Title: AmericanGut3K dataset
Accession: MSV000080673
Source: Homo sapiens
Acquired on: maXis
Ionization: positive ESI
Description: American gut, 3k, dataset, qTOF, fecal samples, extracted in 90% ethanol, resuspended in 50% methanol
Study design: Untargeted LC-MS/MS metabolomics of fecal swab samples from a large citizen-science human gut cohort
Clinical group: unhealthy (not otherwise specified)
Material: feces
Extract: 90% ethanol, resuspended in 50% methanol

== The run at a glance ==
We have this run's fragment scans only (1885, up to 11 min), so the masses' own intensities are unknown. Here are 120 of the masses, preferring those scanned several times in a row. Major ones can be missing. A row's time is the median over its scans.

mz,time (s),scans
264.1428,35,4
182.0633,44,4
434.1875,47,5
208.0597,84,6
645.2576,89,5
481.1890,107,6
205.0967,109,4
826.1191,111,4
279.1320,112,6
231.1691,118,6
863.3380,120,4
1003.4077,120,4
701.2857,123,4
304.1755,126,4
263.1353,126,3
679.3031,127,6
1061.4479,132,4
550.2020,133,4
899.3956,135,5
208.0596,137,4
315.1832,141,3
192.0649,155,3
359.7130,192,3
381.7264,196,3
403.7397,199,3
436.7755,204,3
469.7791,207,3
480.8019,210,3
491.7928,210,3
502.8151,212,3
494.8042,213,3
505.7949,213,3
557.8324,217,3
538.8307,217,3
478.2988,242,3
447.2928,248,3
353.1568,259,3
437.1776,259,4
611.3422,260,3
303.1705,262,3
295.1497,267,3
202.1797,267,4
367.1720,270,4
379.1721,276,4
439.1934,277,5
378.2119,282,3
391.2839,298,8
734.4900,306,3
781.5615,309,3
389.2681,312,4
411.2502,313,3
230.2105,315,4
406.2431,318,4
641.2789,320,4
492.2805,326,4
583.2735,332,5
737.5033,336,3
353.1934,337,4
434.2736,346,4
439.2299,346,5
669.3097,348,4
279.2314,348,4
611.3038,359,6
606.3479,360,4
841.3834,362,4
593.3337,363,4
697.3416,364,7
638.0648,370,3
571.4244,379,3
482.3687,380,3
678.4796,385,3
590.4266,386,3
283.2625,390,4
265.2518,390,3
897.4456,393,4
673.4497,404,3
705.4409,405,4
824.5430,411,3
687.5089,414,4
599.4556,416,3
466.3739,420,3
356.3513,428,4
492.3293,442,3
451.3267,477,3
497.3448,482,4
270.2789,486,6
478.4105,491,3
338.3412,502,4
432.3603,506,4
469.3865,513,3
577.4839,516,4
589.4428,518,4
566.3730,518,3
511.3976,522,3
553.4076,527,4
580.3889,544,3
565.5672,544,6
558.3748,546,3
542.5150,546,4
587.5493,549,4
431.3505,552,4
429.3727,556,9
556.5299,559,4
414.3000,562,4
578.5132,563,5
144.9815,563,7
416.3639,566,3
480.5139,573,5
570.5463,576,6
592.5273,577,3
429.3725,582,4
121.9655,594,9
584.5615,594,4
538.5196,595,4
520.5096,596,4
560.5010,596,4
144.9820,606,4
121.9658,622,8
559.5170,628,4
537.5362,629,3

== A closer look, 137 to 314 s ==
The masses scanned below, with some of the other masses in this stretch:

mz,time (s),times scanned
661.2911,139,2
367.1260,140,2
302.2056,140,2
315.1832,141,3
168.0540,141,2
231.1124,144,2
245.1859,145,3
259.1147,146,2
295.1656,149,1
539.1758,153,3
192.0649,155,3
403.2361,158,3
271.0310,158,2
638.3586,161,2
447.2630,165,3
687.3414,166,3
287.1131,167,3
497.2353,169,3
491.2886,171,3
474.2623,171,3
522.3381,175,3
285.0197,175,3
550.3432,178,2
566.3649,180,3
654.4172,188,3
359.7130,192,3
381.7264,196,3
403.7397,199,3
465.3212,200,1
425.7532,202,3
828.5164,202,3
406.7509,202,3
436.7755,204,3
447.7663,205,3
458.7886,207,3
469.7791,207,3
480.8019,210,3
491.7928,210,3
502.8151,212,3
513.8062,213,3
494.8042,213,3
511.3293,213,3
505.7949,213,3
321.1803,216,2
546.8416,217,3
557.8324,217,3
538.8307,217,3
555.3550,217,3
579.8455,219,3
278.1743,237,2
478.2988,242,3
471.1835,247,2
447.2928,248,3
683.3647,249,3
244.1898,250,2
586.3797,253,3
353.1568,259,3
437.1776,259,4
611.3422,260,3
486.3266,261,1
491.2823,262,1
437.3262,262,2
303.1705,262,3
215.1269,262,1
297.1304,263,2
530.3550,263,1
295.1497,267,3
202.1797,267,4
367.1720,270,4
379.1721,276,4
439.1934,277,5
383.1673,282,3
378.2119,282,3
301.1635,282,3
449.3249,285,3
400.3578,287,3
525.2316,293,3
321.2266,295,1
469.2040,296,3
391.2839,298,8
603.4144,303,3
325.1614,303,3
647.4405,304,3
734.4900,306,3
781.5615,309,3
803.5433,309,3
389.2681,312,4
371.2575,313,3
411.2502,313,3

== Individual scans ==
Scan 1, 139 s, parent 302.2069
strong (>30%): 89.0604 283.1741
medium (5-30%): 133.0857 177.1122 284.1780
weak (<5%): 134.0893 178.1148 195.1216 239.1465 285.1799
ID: Reads as magnesium adduct ion (MgC16H31O2Na+). (p = 0.53)

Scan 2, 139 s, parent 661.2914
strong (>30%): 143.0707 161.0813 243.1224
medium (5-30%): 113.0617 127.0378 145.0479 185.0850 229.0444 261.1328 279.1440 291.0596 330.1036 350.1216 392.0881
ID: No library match. No confident formula. Fragments with one fitting formula: 143.0707 C7H11O3+.

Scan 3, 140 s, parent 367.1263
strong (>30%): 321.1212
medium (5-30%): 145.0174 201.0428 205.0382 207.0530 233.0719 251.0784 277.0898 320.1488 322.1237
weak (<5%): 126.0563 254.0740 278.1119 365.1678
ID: Tentative composition C20H19N2O5+. A better scan would help confirm this. (p = 0.79).
Fragment ions: 207.0530 C10H9NO4+•; 233.0719 C15H9N2O+; 251.0784 C12H13NO5+•; 321.1212 C19H17N2O3+ (CH2O2 lost)

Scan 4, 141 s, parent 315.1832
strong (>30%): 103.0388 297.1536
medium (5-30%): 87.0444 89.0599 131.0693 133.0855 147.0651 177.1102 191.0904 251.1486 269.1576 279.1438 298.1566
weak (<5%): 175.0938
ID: Reads as magnesium adduct ion (MgC15H31O3S+). (p = 0.50)

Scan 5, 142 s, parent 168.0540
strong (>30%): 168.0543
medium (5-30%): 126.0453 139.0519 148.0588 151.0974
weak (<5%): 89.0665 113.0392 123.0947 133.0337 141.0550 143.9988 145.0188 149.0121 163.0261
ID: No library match. No confident formula.

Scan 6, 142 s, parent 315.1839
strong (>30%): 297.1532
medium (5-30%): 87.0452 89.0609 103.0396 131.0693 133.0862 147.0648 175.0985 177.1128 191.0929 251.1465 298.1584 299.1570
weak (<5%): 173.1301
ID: Reads as magnesium adduct ion (MgC15H31O3S+). (p = 0.50)

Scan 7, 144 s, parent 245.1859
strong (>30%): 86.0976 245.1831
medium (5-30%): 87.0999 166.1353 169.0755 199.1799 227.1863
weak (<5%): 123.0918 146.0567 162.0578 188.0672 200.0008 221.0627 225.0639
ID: Likely formula C12H24N2O3 ([M+H]+, ion C12H25N2O3+).

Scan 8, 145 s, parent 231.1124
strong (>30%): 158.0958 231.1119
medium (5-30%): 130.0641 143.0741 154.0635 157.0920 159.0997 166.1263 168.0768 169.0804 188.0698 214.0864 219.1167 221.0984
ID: [M+H]+ of C13H14N2O2, probably Tetrahydroharman-3-carboxylic acid, CC1NC(C(=O)O)Cc2c1[nH]c1ccccc21. (p = 0.77). Likely class: Harmala alkaloids. A better scan would help confirm this.
Fragment ions: 130.0641 C9H8N+ indolylmethyl (quinolinium); 158.0958 C11H12N+ (C2H3NO2 lost); 188.0698 C11H10NO2+ (C2H5N lost); 214.0864 C13H12NO2+ (NH3 lost); 231.1119 C13H15N2O2+ precursor
Ranked candidates for C13H14N2O2 [M+H]+: Tetrahydroharman-3-carboxylic acid, CC1NC(C(=O)O)Cc2c1[nH]c1ccccc21: 77%; none of these: 23%

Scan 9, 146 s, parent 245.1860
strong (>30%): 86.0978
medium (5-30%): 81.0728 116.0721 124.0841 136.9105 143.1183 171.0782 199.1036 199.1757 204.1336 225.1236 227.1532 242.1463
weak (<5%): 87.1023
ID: Composition C12H25N2O3+; not identified further. A better scan would help confirm this.

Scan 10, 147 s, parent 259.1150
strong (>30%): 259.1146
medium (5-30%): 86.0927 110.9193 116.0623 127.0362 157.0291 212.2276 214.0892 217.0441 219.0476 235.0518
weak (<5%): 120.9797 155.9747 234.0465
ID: Composition C10H20NaO6+; not identified further. This ion alone may not settle the call.

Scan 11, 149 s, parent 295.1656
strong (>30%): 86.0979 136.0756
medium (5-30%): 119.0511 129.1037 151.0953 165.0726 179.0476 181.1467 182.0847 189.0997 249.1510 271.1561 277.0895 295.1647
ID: Likely formula C15H22N2O4 ([M+H]+, ion C15H23N2O4+). (p = 0.92). Likely class: Carboxylic acids and derivatives.
Fragment ions: 136.0756 C8H10NO+; 151.0953 C6H15O4+; 295.1647 C15H23N2O4+ precursor
Ranked candidates for C15H22N2O4 [M+H]+: H-Leu-Tyr-OH, CC(C)CC(N)C(=O)NC(Cc1ccc(O)cc1)C(=O)O: 7%; CCCCC(NC(=O)C(N)Cc1ccc(O)cc1)C(=O)O: 6%; H-Tyr-Ile-OH, CCC(C)C(NC(=O)C(N)Cc1ccc(O)cc1)C(=O)O: 5%; H-Tyr-Leu-OH, CC(C)CC(NC(=O)C(N)Cc1ccc(O)cc1)C(=O)O: 4%; none of these: 78%

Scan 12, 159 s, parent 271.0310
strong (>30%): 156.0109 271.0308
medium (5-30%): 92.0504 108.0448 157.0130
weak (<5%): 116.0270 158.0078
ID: sulfamethizole, C9H10N4O2S2, [M+H]+, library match (level 2). SMILES Cc1nnc(NS(=O)(=O)c2ccc(N)cc2)s1 Isomers are not excluded. Class: Benzene and substituted derivatives.
Fragment ions: 92.0504 C6H6N+ from *c1ccc(N)cc1; 108.0448 C6H6NO+; 116.0270 C3H6N3S+; 156.0109 C6H6NO2S+ from *S(=O)(=O)c1ccc(N)cc1; 271.0308 C9H11N4O2S2+ precursor

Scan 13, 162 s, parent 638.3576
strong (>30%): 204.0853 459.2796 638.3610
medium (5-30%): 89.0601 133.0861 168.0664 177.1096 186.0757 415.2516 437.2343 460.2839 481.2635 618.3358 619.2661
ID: Composition C26H56NO16+; not identified further. (p = 0.90).
Fragment ions: 89.0601 C4H9O2+; 133.0861 C6H13O3+; 186.0757 C8H12NO4+; 204.0853 C8H14NO5+; 415.2516 C18H39O10+; 459.2796 C20H43O11+; 638.3610 C26H56NO16+ precursor

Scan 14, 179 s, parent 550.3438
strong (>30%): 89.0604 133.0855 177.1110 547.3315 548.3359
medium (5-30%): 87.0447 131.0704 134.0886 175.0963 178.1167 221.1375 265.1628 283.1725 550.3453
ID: Likely formula C23H48O13 ([M+NH4]+, ion C23H52NO13+). (p = 0.99). Likely class: Organooxygen compounds.
Fragment ions: 87.0447 C4H7O2+; 89.0604 C4H9O2+; 131.0704 C6H11O3+; 133.0855 C6H13O3+; 175.0963 C8H15O4+; 177.1110 C8H17O4+; 221.1375 C10H21O5+; 265.1628 C12H25O6+; 550.3453 C23H52NO13+ precursor
Ranked candidates for C23H48O13 [M+NH4]+: OCCOCCOCCOCCOCCOCCOCCOCCOCCOCCOCCOCO (in silico): 6%; OCCOCCOCCOCCOCCOCCOCCOCCOCCOCCOCC(O)CO (in silico): 5%; none of these: 89%

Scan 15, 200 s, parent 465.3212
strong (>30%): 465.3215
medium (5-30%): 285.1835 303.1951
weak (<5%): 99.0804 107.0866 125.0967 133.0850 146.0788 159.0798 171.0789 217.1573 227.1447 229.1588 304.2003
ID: Tentative composition C27H45O6+.

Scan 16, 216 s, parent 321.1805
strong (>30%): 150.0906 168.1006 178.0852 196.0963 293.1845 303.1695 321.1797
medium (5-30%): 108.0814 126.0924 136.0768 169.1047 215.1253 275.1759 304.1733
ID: Likely formula C17H24N2O4 ([M+H]+, ion C17H25N2O4+). (p = 0.89).
Fragment ions: 108.0814 C7H10N+; 150.0906 C9H12NO+; 168.1006 C9H14NO2+; 178.0852 C10H12NO2+; 196.0963 C10H14NO3+; 275.1759 C16H23N2O2+ (CH2O2 lost); 293.1845 C16H25N2O3+ (CO lost); 303.1695 C17H23N2O3+ (H2O lost); 321.1797 C17H25N2O4+ precursor

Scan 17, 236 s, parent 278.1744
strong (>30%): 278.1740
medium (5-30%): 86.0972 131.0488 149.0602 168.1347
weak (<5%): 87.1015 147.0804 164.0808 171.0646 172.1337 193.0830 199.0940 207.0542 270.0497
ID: Likely formula C16H23NO3 ([M+H]+, ion C16H24NO3+). (p = 0.97).
Fragment ions: 86.0972 C5H12N+; 131.0488 C9H7O+; 147.0804 C10H11O+; 149.0602 C9H9O2+; 172.1337 C9H18NO2+; 278.1740 C16H24NO3+ precursor
Ranked candidates for C16H23NO3 [M+H]+: O=C(CCCCc1ccc(O)c(O)c1)N1CCCCC1: 14%; none of these: 86%

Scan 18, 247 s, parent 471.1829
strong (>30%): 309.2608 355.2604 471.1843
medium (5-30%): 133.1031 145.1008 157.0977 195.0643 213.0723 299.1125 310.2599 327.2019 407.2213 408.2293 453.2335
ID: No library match. No confident formula. Fragments with one fitting formula: 145.1008 C11H13+.

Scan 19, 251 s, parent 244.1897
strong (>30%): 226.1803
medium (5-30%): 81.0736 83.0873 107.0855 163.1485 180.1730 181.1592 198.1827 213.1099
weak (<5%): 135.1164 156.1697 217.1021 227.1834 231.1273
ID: C13H25NO3, seen as [M+H]+. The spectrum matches N-Undecanoylglycine, CCCCCCCCCCC(=O)NCC(=O)O (MSI level 2). Branching and double-bond position are not determined by this spectrum. Compound class: Organic acids and derivatives / Carboxylic acids and derivatives.
Fragment ions: 107.0855 C8H11+; 163.1485 C12H19+; 181.1592 C12H21O+ (CH5NO2 lost); 226.1803 C13H24NO2+ (H2O lost)

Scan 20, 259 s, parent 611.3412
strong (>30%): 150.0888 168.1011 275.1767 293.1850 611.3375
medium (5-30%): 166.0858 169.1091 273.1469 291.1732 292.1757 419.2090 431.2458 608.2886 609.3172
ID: Likely formula C33H46N4O7 ([M+H]+, ion C33H47N4O7+). A better scan would help confirm this. (p = 0.77).
Fragment ions: 166.0858 C9H12NO2+; 168.1011 C9H14NO2+; 275.1767 C16H23N2O2+; 291.1732 C21H23O+; 293.1850 C16H25N2O3+; 419.2090 C24H27N4O3+; 611.3375 C33H47N4O7+ precursor

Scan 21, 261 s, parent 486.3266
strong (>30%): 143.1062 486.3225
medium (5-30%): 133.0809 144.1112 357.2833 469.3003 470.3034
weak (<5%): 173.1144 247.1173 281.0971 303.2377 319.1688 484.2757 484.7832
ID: Tentative composition C22H48NO10+. This ion alone may not settle the call. (p = 0.81).
Fragment ions: 143.1062 C8H15O2+; 247.1173 C11H19O6+; 469.3003 C22H45O10+ (NH3 lost); 486.3225 C22H48NO10+ precursor

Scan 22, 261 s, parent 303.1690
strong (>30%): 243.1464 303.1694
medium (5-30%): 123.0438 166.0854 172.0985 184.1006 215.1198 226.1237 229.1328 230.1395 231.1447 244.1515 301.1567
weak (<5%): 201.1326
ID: Composition C17H23N2O3+; not identified further. A better scan would help confirm this.

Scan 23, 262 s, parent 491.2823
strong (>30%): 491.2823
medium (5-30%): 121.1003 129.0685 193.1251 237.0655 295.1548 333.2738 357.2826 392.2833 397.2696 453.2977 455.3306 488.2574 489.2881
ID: Tentative composition C22H44NaO10+. This ion alone may not settle the call.

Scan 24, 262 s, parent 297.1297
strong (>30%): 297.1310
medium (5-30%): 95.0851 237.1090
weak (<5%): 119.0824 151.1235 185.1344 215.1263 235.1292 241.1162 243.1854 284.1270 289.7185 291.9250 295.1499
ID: Tentative composition C13H22NaO6+. (p = 0.59).
Fragment ions: 95.0851 C7H11+; 235.1292 C12H20NaO3+ (CH2O3 lost); 237.1090 C11H18NaO4+ (C2H4O2 lost); 297.1310 C13H22NaO6+ precursor

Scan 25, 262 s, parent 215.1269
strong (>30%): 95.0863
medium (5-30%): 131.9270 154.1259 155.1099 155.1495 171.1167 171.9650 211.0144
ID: Likely formula C11H18O4 ([M+H]+, ion C11H19O4+). A better scan would help confirm this. (p = 0.81).
Fragment ions: 95.0863 C7H11+
Ranked candidates for C11H18O4 [M+H]+: [2-(acetyloxymethyl)cyclopentyl]methyl acetate, CC(=O)OCC1CCCC1COC(C)=O: 9%; [1-(acetyloxymethyl)cyclopentyl]methyl acetate, CC(=O)OCC1(COC(C)=O)CCCC1: 5%; [(1R,2R)-2-acetyloxycycloheptyl] acetate, CC(=O)OC1CCCCCC1OC(C)=O: 3%; none of these: 83%

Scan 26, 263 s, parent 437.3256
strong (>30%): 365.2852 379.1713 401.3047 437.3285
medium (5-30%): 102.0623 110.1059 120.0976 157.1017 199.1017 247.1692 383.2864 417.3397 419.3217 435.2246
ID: Tentative composition C26H45O5+. A better scan would help confirm this. Some main peaks are unassigned, so the spectrum may be mixed.

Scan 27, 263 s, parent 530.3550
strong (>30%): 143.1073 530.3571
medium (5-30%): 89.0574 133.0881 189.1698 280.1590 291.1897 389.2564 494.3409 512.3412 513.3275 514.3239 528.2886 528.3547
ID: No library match. No confident formula. Precursor loses NH3 to 513.3275. Fragments with one fitting formula: 143.1073 C8H15O2+.

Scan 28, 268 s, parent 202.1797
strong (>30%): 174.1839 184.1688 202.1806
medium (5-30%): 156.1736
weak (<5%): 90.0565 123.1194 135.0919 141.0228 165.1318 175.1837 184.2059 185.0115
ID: Likely formula C11H23NO2 ([M+H]+, ion C11H24NO2+). (p = 0.95).
Fragment ions: 156.1736 C10H22N+ (CH2O2 lost); 174.1839 C10H24NO+ (CO lost); 184.1688 C11H22NO+ (H2O lost); 202.1806 C11H24NO2+ precursor
Ranked candidates for C11H23NO2 [M+H]+: CCCCCCCCN(C=O)CCO (in silico): 18%; none of these: 82%

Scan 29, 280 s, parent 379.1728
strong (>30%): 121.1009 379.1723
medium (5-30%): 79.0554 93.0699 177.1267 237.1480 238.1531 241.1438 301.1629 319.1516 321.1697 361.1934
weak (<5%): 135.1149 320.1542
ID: Likely formula C18H28O7 ([M+Na]+, ion C18H28NaO7+). (p = 0.95). Likely class: Carboxylic acids and derivatives.
Fragment ions: 93.0699 C7H9+; 121.1009 C9H13+; 177.1267 C12H17O+; 237.1480 C14H21O3+; 241.1438 C13H21O4+; 319.1516 C16H24NaO5+ (C2H4O2 lost); 321.1697 C18H25O5+; 379.1723 C18H28NaO7+ precursor

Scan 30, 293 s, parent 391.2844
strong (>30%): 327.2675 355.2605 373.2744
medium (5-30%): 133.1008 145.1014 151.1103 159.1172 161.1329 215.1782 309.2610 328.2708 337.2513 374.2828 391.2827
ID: Composition C24H39O4+; not identified further. (p = 1.00). Likely class: Steroids and steroid derivatives.
Fragment ions: 133.1008 C10H13+; 145.1014 C11H13+; 159.1172 C12H15+; 161.1329 C12H17+; 215.1782 C16H23+; 327.2675 C23H35O+ (CH2O2 + H2O lost); 337.2513 C24H33O+ (3 H2O lost); 355.2605 C24H35O2+ (2 H2O lost); 373.2744 C24H37O3+ (H2O lost); 374.2828 C24H38O3+•; 391.2827 C24H39O4+ precursor

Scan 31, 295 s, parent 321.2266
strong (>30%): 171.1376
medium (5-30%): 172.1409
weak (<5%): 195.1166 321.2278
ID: Likely formula C16H32O6 ([M+H]+, ion C16H33O6+). (p = 1.00). Likely class: Fatty Acyls.
Fragment ions: 171.1376 C10H19O2+; 321.2278 C16H33O6+ precursor
Ranked candidates for C16H32O6 [M+H]+: 2-[2-[2-(2-hydroxyethoxy)ethoxy]ethoxy]ethyl octanoate, CCCCCCCC(=O)OCCOCCOCCOCCO: 38%; none of these: 62%

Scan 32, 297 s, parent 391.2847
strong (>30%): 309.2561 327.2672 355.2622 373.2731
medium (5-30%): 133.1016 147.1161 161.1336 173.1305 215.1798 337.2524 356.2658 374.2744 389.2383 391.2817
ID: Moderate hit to 12-Ketolithocholic acid, CC(CCC(=O)O)C1CCC2C3CCC4CC(O)CCC4(C)C3CC(=O)C12C; C24H38O4 as [M+H]+. The formula is firmer than the structure. (Lipids and lipid-like molecules / Steroids and steroid derivatives).
Fragment ions: 133.1016 C10H13+; 147.1161 C11H15+; 215.1798 C16H23+; 309.2561 C23H33+; 327.2672 C23H35O+ (CH2O2 + H2O lost); 337.2524 C24H33O+ (3 H2O lost); 355.2622 C24H35O2+ (2 H2O lost); 373.2731 C24H37O3+ (H2O lost); 391.2817 C24H39O4+ precursor

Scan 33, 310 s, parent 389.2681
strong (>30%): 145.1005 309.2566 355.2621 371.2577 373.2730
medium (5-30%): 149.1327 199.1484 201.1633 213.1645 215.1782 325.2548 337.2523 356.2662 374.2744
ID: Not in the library, but it fragments like 12-Ketolithocholic acid (CC(CCC(=O)O)C1CCC2C3CCC4CC(O)CCC4(C)C3CC(=O)C12C) offset by -2.0157 = -H2. Ion C24H37O4+, neutral C24H36O4. Suggests two fewer hydrogens (one more ring or double bond). The scaffold is a hypothesis.
Fragment ions: 145.1005 C11H13+; 149.1327 C11H17+; 199.1484 C15H19+; 201.1633 C15H21+; 213.1645 C16H21+; 215.1782 C16H23+; 309.2566 C23H33+ (CH4O4 lost); 371.2577 C24H35O3+ (H2O lost)

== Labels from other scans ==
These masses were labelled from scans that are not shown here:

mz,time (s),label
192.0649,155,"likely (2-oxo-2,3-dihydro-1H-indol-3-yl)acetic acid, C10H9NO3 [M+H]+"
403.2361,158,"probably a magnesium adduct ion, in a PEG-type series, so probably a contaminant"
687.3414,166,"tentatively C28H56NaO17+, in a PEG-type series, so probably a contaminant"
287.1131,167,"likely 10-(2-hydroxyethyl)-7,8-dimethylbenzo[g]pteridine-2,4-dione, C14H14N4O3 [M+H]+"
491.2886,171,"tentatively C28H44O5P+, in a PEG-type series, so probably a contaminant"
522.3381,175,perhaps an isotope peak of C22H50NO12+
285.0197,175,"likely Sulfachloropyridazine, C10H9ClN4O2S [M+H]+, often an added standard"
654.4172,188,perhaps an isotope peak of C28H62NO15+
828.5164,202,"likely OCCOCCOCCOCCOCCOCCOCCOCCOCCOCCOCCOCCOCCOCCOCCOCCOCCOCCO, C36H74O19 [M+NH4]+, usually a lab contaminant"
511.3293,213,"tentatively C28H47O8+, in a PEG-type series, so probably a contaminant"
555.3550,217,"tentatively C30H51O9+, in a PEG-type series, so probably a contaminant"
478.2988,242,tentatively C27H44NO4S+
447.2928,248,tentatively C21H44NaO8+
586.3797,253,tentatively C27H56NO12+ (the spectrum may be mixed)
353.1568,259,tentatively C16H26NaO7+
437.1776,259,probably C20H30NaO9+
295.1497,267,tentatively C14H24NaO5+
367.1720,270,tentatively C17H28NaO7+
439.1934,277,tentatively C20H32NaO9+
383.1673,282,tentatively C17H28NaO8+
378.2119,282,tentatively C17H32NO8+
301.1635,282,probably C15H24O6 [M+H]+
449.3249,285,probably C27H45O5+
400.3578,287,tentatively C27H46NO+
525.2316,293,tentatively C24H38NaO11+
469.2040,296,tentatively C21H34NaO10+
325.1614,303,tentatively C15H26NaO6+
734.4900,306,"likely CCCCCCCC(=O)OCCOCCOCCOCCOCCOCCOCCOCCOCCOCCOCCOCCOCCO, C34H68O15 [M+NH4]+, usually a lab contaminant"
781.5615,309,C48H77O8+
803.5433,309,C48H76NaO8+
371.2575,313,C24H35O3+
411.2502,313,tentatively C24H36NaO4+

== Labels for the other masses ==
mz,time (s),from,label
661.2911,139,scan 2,unknown
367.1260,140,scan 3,tentatively C20H19N2O5+
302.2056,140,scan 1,probably a magnesium adduct ion
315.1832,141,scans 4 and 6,"probably a magnesium adduct ion, in a PEG-type series, so probably a contaminant"
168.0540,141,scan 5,unknown
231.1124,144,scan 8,"likely Tetrahydroharman-3-carboxylic acid, C13H14N2O2 [M+H]+"
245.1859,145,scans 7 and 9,probably C12H24N2O3 [M+H]+
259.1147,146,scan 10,probably C10H20NaO6+
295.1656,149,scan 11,probably C15H22N2O4 [M+H]+
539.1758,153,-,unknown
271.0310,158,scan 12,"putatively sulfamethizole, C9H10N4O2S2 [M+H]+, often an added standard"
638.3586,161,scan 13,C26H56NO16+
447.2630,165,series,"likely a PEG-type polymer or detergent, in a series with steps of C2H4O"
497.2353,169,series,"likely a PEG-type polymer or detergent, in a series with steps of C2H4O"
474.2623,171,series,"likely a PEG-type polymer or detergent, in a series with steps of C2H4O"
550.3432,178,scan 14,probably C23H48O13 [M+NH4]+
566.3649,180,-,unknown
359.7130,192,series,"likely a PEG-type polymer or detergent, in a series with steps of C2H4O"
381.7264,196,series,"likely a PEG-type polymer or detergent, in a series with steps of C2H4O"
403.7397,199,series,"likely a PEG-type polymer or detergent, in a series with steps of C2H4O"
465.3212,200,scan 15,tentatively C27H45O6+
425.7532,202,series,"likely a PEG-type polymer or detergent, in a series with steps of C2H4O"
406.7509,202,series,"likely a PEG-type polymer or detergent, in a series with steps of C2H4O"
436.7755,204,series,"likely a PEG-type polymer or detergent, in a series with steps of C2H4O"
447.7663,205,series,"likely a PEG-type polymer or detergent, in a series with steps of C2H4O"
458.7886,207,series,"likely a PEG-type polymer or detergent, in a series with steps of C2H4O"
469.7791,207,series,"likely a PEG-type polymer or detergent, in a series with steps of C2H4O"
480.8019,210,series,"likely a PEG-type polymer or detergent, in a series with steps of C2H4O"
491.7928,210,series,"likely a PEG-type polymer or detergent, in a series with steps of C2H4O"
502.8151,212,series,"likely a PEG-type polymer or detergent, in a series with steps of C2H4O"
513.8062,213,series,"likely a PEG-type polymer or detergent, in a series with steps of C2H4O"
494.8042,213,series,"likely a PEG-type polymer or detergent, in a series with steps of C2H4O"
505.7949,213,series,"likely a PEG-type polymer or detergent, in a series with steps of C2H4O"
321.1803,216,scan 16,probably C17H24N2O4 [M+H]+
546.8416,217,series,"likely a PEG-type polymer or detergent, in a series with steps of C2H4O"
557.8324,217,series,"likely a PEG-type polymer or detergent, in a series with steps of C2H4O"
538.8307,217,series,"likely a PEG-type polymer or detergent, in a series with steps of C2H4O"
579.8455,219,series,"likely a PEG-type polymer or detergent, in a series with steps of C2H4O"
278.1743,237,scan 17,probably C16H23NO3 [M+H]+
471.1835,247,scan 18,unknown
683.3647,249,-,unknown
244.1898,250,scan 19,"putatively N-Undecanoylglycine or an isomer, C13H25NO3 [M+H]+"
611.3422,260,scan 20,probably C33H46N4O7 [M+H]+
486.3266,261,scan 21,tentatively C22H48NO10+
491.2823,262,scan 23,tentatively C22H44NaO10+
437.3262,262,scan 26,tentatively C26H45O5+ (the spectrum may be mixed)
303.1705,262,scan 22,probably C17H23N2O3+
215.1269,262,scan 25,probably C11H18O4 [M+H]+
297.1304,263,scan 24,tentatively C13H22NaO6+
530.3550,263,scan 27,unknown
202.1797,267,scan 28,probably C11H23NO2 [M+H]+
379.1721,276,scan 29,probably C18H28O7 [M+Na]+
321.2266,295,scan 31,probably C16H32O6 [M+H]+
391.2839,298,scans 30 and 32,"tentatively 12-Ketolithocholic acid or an isomer, C24H38O4 [M+H]+"
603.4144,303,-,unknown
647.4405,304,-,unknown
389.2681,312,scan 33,C24H37O4+